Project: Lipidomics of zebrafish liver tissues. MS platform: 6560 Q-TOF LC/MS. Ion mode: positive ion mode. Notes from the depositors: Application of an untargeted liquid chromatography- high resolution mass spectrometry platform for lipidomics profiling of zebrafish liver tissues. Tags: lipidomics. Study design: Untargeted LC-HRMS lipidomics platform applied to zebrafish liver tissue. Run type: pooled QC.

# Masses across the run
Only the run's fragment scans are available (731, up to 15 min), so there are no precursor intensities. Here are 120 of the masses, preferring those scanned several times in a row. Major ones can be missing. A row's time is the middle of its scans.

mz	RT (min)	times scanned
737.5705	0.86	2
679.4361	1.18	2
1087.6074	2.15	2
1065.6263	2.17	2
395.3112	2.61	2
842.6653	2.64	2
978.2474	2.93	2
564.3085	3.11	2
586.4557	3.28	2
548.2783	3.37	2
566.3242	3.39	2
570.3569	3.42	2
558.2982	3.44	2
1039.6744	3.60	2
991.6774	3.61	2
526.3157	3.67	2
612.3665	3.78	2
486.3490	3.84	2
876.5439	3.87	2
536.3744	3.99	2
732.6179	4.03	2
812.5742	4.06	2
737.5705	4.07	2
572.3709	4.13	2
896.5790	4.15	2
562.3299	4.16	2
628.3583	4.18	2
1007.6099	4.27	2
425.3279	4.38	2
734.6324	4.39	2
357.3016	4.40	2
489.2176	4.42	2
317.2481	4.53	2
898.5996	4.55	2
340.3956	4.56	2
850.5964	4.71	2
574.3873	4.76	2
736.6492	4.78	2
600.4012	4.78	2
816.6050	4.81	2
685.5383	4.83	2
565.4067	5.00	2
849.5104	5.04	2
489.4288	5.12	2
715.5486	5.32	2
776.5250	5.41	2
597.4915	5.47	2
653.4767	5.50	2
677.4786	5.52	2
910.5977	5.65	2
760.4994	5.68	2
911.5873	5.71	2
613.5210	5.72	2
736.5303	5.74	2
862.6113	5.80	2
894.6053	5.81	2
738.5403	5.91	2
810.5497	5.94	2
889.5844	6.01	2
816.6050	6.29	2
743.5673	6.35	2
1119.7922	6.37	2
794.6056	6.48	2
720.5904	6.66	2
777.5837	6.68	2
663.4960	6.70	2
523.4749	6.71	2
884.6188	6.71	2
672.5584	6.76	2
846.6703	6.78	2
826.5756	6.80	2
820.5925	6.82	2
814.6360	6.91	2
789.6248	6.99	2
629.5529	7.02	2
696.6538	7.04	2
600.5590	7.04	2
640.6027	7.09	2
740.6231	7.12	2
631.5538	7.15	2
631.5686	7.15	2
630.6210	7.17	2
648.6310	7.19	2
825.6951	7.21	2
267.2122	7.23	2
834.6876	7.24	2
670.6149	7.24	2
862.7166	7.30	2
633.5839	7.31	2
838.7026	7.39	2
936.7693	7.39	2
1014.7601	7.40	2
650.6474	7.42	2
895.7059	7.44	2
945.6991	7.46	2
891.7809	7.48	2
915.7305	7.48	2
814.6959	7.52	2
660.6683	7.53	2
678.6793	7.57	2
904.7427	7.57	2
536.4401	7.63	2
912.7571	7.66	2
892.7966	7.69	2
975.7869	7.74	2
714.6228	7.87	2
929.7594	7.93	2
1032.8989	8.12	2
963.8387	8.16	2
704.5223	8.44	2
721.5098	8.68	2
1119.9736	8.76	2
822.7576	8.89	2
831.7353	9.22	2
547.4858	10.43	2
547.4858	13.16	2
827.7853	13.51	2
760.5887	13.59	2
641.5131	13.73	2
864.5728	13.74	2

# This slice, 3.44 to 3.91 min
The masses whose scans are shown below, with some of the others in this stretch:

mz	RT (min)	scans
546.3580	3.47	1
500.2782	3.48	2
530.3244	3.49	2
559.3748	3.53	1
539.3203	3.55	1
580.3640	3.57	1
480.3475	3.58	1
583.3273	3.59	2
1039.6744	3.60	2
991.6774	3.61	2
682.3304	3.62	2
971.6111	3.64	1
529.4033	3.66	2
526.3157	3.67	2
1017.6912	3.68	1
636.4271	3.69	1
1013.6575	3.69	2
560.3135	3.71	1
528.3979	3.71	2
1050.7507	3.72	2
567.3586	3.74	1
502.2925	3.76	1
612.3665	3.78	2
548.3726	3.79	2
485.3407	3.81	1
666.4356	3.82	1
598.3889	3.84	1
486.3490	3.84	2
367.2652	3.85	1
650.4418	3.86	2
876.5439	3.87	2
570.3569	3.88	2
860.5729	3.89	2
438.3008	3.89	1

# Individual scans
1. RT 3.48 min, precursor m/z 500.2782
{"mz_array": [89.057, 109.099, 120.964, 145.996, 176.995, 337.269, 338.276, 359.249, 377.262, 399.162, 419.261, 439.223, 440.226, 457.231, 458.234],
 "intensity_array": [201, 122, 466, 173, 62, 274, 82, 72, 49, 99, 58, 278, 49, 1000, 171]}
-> Tentatively the lipid LPE 18:2 (C23H44NO7P, [M+Na]+).
Peak assignments:
337.269 C19H38NaO3+
439.223 C21H37NaO6P+ (C2H7NO lost)
457.231 C21H39NaO7P+ (C2H5N lost)

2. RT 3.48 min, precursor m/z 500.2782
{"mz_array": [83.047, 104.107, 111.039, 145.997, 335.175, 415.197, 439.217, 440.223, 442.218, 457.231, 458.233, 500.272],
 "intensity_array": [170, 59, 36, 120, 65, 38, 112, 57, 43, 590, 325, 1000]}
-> Tentatively the lipid LPE 18:2 (C23H44NO7P, [M+Na]+).
Peak assignments:
83.047 C3H8NaO+
104.107 C5H14NO+
145.997 C2H6NNaO3P+
335.175 C17H29NaO3P+
457.231 C21H39NaO7P+ (C2H5N lost)
500.272 precursor

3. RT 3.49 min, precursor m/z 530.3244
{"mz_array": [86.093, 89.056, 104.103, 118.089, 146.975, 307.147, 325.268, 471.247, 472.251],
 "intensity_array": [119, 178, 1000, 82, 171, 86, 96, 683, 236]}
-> Best ion formula, uncertain: C25H50NNaO7P+. This scan alone may not settle the call. Some main peaks are unassigned, so the spectrum may be mixed.

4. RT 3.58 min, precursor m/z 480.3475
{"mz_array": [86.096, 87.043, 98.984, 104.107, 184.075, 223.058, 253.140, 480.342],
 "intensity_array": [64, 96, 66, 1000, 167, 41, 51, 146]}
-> Composition C24H51NO6P+; not identified further. Class: Glycerophospholipids.
Peak assignments:
86.096 C5H12N+
98.984 H4O4P+
104.107 C5H14NO+
480.342 precursor

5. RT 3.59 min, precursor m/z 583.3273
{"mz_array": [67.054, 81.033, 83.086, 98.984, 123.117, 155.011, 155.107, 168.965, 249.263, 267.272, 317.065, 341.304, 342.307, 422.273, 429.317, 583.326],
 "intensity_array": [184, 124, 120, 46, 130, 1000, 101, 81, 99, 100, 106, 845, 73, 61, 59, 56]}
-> Likely the lipid LPI 18:0 (C27H53O12P, [M+H-H2O]+).
Peak assignments:
67.054 C5H7+
81.033 C5H5O+
83.086 C6H11+
98.984 H4O4P+
123.117 C9H15+
155.011 C3H8O5P+
155.107 C9H15O2+
341.304 C21H41O3+
583.326 precursor

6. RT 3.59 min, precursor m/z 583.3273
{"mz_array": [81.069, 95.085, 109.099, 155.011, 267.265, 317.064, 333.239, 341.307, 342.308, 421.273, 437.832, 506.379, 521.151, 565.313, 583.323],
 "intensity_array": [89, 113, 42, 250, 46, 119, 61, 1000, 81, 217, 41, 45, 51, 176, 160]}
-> Best ion formula, uncertain: C27H52O11P+. This scan alone may not settle the call.

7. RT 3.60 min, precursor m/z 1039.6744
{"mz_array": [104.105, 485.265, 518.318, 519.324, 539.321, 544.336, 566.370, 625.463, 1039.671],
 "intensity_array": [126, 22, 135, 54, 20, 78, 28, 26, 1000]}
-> Best ion formula, uncertain: C52H101N2O14P2+. This ion alone may not settle the call.

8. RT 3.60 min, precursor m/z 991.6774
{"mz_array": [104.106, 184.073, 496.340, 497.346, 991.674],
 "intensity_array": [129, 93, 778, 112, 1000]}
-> Composition C48H101N2O14P2+; not identified further. Class: Glycerophospholipids.
Peak assignments:
104.106 C5H14NO+
184.073 C5H15NO4P+
991.674 precursor

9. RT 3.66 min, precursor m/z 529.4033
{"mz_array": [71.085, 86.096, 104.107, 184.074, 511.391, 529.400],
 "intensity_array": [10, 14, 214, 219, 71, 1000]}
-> Tentative formulas, best first: C32H53N2O4+, score 0.71. The first would be C32H52N2O4 as [M+H]+. If C32H53N2O4+: fragment formulas: 511.391 C32H51N2O3+, 104.107 C5H14NO+, 86.096 C5H12N+, 71.085 C5H11+. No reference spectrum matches.

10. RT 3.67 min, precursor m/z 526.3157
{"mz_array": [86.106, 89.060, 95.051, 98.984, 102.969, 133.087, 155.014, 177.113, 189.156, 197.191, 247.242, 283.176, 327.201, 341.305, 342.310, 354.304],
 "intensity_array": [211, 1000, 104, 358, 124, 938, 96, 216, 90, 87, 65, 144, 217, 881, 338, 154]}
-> Composition C24H49NO9P+; not identified further. Class: Glycerophospholipids. This scan alone may not settle the call.
Peak assignments:
89.060 C4H9O2+
98.984 H4O4P+
197.191 C13H25O+
247.242 C18H31+
341.305 C21H41O3+

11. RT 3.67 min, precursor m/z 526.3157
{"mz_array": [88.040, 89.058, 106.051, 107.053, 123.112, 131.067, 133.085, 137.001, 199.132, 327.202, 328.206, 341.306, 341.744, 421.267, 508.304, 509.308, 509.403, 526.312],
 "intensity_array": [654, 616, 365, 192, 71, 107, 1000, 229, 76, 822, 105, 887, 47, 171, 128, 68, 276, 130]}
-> Likely the lipid LPS 18:0 (C24H48NO9P, [M+H]+).
Peak assignments:
88.040 C3H6NO2+
106.051 C3H8NO3+
133.085 C6H13O3+
199.132 C11H19O3+
341.306 C21H41O3+
508.304 C24H47NO8P+ (H2O lost)
526.312 precursor

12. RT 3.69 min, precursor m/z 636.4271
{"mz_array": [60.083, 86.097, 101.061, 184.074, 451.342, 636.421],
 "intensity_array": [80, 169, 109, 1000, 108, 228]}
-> Composition C32H63NO9P+; not identified further.
Peak assignments:
86.097 C5H12N+
101.061 C5H9O2+
184.074 C5H15NO4P+
451.342 C27H47O5+
636.421 precursor

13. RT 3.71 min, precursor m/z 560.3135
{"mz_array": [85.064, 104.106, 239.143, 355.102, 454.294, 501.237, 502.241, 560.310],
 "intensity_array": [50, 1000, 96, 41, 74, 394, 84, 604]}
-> Likely the lipid LPC 18:1 (C26H52NO7P, [M+K]+).
Peak assignments:
85.064 C5H9O+
104.106 C5H14NO+
239.143 C17H19O+
501.237 C23H43KO7P+ (C3H9N lost)
560.310 precursor

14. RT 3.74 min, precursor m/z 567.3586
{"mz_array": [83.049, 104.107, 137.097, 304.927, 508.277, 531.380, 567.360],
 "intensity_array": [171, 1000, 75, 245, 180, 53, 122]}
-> Losses from the precursor: C3H9N to 508.277. Low-mass fragments fit 104.107 C5H14NO+. Formula: undetermined. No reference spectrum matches.

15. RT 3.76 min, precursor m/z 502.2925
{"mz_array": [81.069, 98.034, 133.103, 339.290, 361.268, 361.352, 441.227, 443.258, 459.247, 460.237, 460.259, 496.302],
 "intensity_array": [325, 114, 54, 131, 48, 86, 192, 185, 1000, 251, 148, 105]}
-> Likely the lipid LPE 18:1 (C23H46NO7P, [M+Na]+).
Peak assignments:
339.290 C21H39O3+
443.258 C23H40O6P+
459.247 C21H41NaO7P+ (C2H5N lost)

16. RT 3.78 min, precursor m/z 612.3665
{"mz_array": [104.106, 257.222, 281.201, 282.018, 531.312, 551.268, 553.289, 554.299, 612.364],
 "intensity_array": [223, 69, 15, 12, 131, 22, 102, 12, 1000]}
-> Likely the lipid PC 22:2 (C30H56NO8P, [M+Na]+). This scan alone may not settle the call.
Peak assignments:
104.106 C5H14NO+
553.289 C27H47NaO8P+ (C3H9N lost)
612.364 precursor

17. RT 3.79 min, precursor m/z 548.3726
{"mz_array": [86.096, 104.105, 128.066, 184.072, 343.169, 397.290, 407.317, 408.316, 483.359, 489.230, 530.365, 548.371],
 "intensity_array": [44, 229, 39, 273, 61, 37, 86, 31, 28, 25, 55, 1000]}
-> Tentatively the lipid LPC 20:2 (C28H54NO7P, [M+H]+).
Peak assignments:
86.096 C5H12N+
407.317 C25H43O4+
548.371 precursor

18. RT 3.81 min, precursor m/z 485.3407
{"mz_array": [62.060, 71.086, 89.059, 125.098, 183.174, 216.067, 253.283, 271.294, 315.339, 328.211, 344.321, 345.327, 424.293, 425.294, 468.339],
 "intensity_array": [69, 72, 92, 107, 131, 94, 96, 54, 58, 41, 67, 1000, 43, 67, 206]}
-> Low-mass fragments fit 89.059 C4H9O2+, 71.086 C5H11+, 62.060 C2H8NO+. Formula: undetermined. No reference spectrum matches.

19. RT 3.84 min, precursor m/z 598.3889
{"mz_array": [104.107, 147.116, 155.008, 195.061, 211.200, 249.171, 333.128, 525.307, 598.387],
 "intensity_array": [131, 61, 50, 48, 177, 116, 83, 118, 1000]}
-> Composition C32H57NO7P+; not identified further. This scan alone may not settle the call.

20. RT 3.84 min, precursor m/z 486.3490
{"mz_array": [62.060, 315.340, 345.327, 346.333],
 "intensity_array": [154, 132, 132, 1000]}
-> Losses from the precursor: C2H8NO4P to 345.327. Low-mass fragments fit 62.060 C2H8NO+. Formula: undetermined. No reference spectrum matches.

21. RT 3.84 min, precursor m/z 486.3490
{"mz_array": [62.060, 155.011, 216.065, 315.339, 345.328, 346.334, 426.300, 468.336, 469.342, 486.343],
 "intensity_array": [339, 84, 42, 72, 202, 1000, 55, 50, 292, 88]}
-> Losses from the precursor: C2H8NO4P to 345.328. Low-mass fragments fit 62.060 C2H8NO+. Formula: undetermined. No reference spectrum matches.

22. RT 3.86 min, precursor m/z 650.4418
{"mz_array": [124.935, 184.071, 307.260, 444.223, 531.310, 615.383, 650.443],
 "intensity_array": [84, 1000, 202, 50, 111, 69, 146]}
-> Best ion formula, uncertain: C33H65NO9P+. This scan alone may not settle the call.

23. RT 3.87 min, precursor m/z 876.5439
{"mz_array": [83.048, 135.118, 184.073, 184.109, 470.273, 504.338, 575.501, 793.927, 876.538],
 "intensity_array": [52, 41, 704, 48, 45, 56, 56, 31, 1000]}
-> Likely formula C48H78NO11P ([M+H]+, ion C48H79NO11P+).
Chance of each structure for C48H78NO11P [M+H]+:
CCC=CCC(O)C=CC=CC=CC(O)CC=CCC=CCCC(=O)OCC(COP(=O)([O-])OCC[N+](C)(C)C)OC(=O)CCCCCCCCc1oc(CCC)c(C)c1C: 0.20
CCC=CCC(O)C=CC=CCC=CC=CC(O)C=CCCCC(=O)OC(COC(=O)CCCCCCCCc1oc(CCC)c(C)c1C)COP(=O)([O-])OCC[N+](C)(C)C: 0.09
CCC=CCC(O)C=CC=CCC=CC=CC(O)C=CCCCC(=O)OCC(COP(=O)([O-])OCC[N+](C)(C)C)OC(=O)CCCCCCCCc1oc(CCC)c(C)c1C: 0.04
not listed: 0.67
Peak assignments:
184.073 C5H15NO4P+
184.109 C6H19NO3P+
470.273 C24H40NO8+
575.501 C37H67O4+
876.538 precursor

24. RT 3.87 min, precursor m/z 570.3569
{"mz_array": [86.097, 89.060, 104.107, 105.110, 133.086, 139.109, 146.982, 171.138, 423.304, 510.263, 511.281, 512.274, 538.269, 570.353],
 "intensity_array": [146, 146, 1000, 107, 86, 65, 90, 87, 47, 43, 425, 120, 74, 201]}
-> Tentatively the lipid LPC 20:2 (C28H54NO7P, [M+Na]+).
Peak assignments:
86.097 C5H12N+
104.107 C5H14NO+
139.109 C7H16NaO+
146.982 C2H5NaO4P+
171.138 C10H19O2+
423.304 C25H44O3P+
511.281 C25H45NaO7P+ (C3H9N lost)
512.274 C24H44NNaO7P+ (C4H10 lost)
570.353 precursor

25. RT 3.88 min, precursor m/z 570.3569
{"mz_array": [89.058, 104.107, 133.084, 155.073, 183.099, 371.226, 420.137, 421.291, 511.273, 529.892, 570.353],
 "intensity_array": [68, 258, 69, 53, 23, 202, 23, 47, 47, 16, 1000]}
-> Likely formula C28H54NO7P ([M+Na]+, ion C28H54NNaO7P+).

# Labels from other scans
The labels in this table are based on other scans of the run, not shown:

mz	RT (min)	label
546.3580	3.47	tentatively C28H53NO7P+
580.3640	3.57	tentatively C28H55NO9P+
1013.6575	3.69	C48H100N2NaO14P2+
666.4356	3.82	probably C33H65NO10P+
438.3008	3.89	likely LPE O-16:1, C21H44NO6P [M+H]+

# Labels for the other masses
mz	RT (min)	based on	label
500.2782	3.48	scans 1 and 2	tentatively LPE 18:2, C23H44NO7P [M+Na]+
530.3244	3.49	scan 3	tentatively C25H50NNaO7P+ (the spectrum may be mixed)
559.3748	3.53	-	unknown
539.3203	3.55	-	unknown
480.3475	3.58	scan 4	C24H51NO6P+
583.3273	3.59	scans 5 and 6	likely LPI 18:0, C27H53O12P [M+H-H2O]+
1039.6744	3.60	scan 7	tentatively C52H101N2O14P2+
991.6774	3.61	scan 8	C48H101N2O14P2+
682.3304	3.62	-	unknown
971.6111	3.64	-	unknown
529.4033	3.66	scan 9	unknown
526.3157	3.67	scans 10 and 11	likely LPS 18:0, C24H48NO9P [M+H]+
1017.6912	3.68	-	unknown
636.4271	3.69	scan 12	C32H63NO9P+
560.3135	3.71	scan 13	likely LPC 18:1, C26H52NO7P [M+K]+
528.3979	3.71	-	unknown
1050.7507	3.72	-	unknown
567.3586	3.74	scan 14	unknown
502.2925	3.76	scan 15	likely LPE 18:1, C23H46NO7P [M+Na]+
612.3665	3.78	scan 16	likely PC 22:2, C30H56NO8P [M+Na]+
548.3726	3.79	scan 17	tentatively LPC 20:2, C28H54NO7P [M+H]+
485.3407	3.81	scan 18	unknown
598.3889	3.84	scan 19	probably C32H57NO7P+
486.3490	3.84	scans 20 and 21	unknown
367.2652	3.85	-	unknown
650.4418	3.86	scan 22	tentatively C33H65NO9P+
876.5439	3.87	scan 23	probably C48H78NO11P [M+H]+
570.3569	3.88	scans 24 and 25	tentatively LPC 20:2, C28H54NO7P [M+Na]+
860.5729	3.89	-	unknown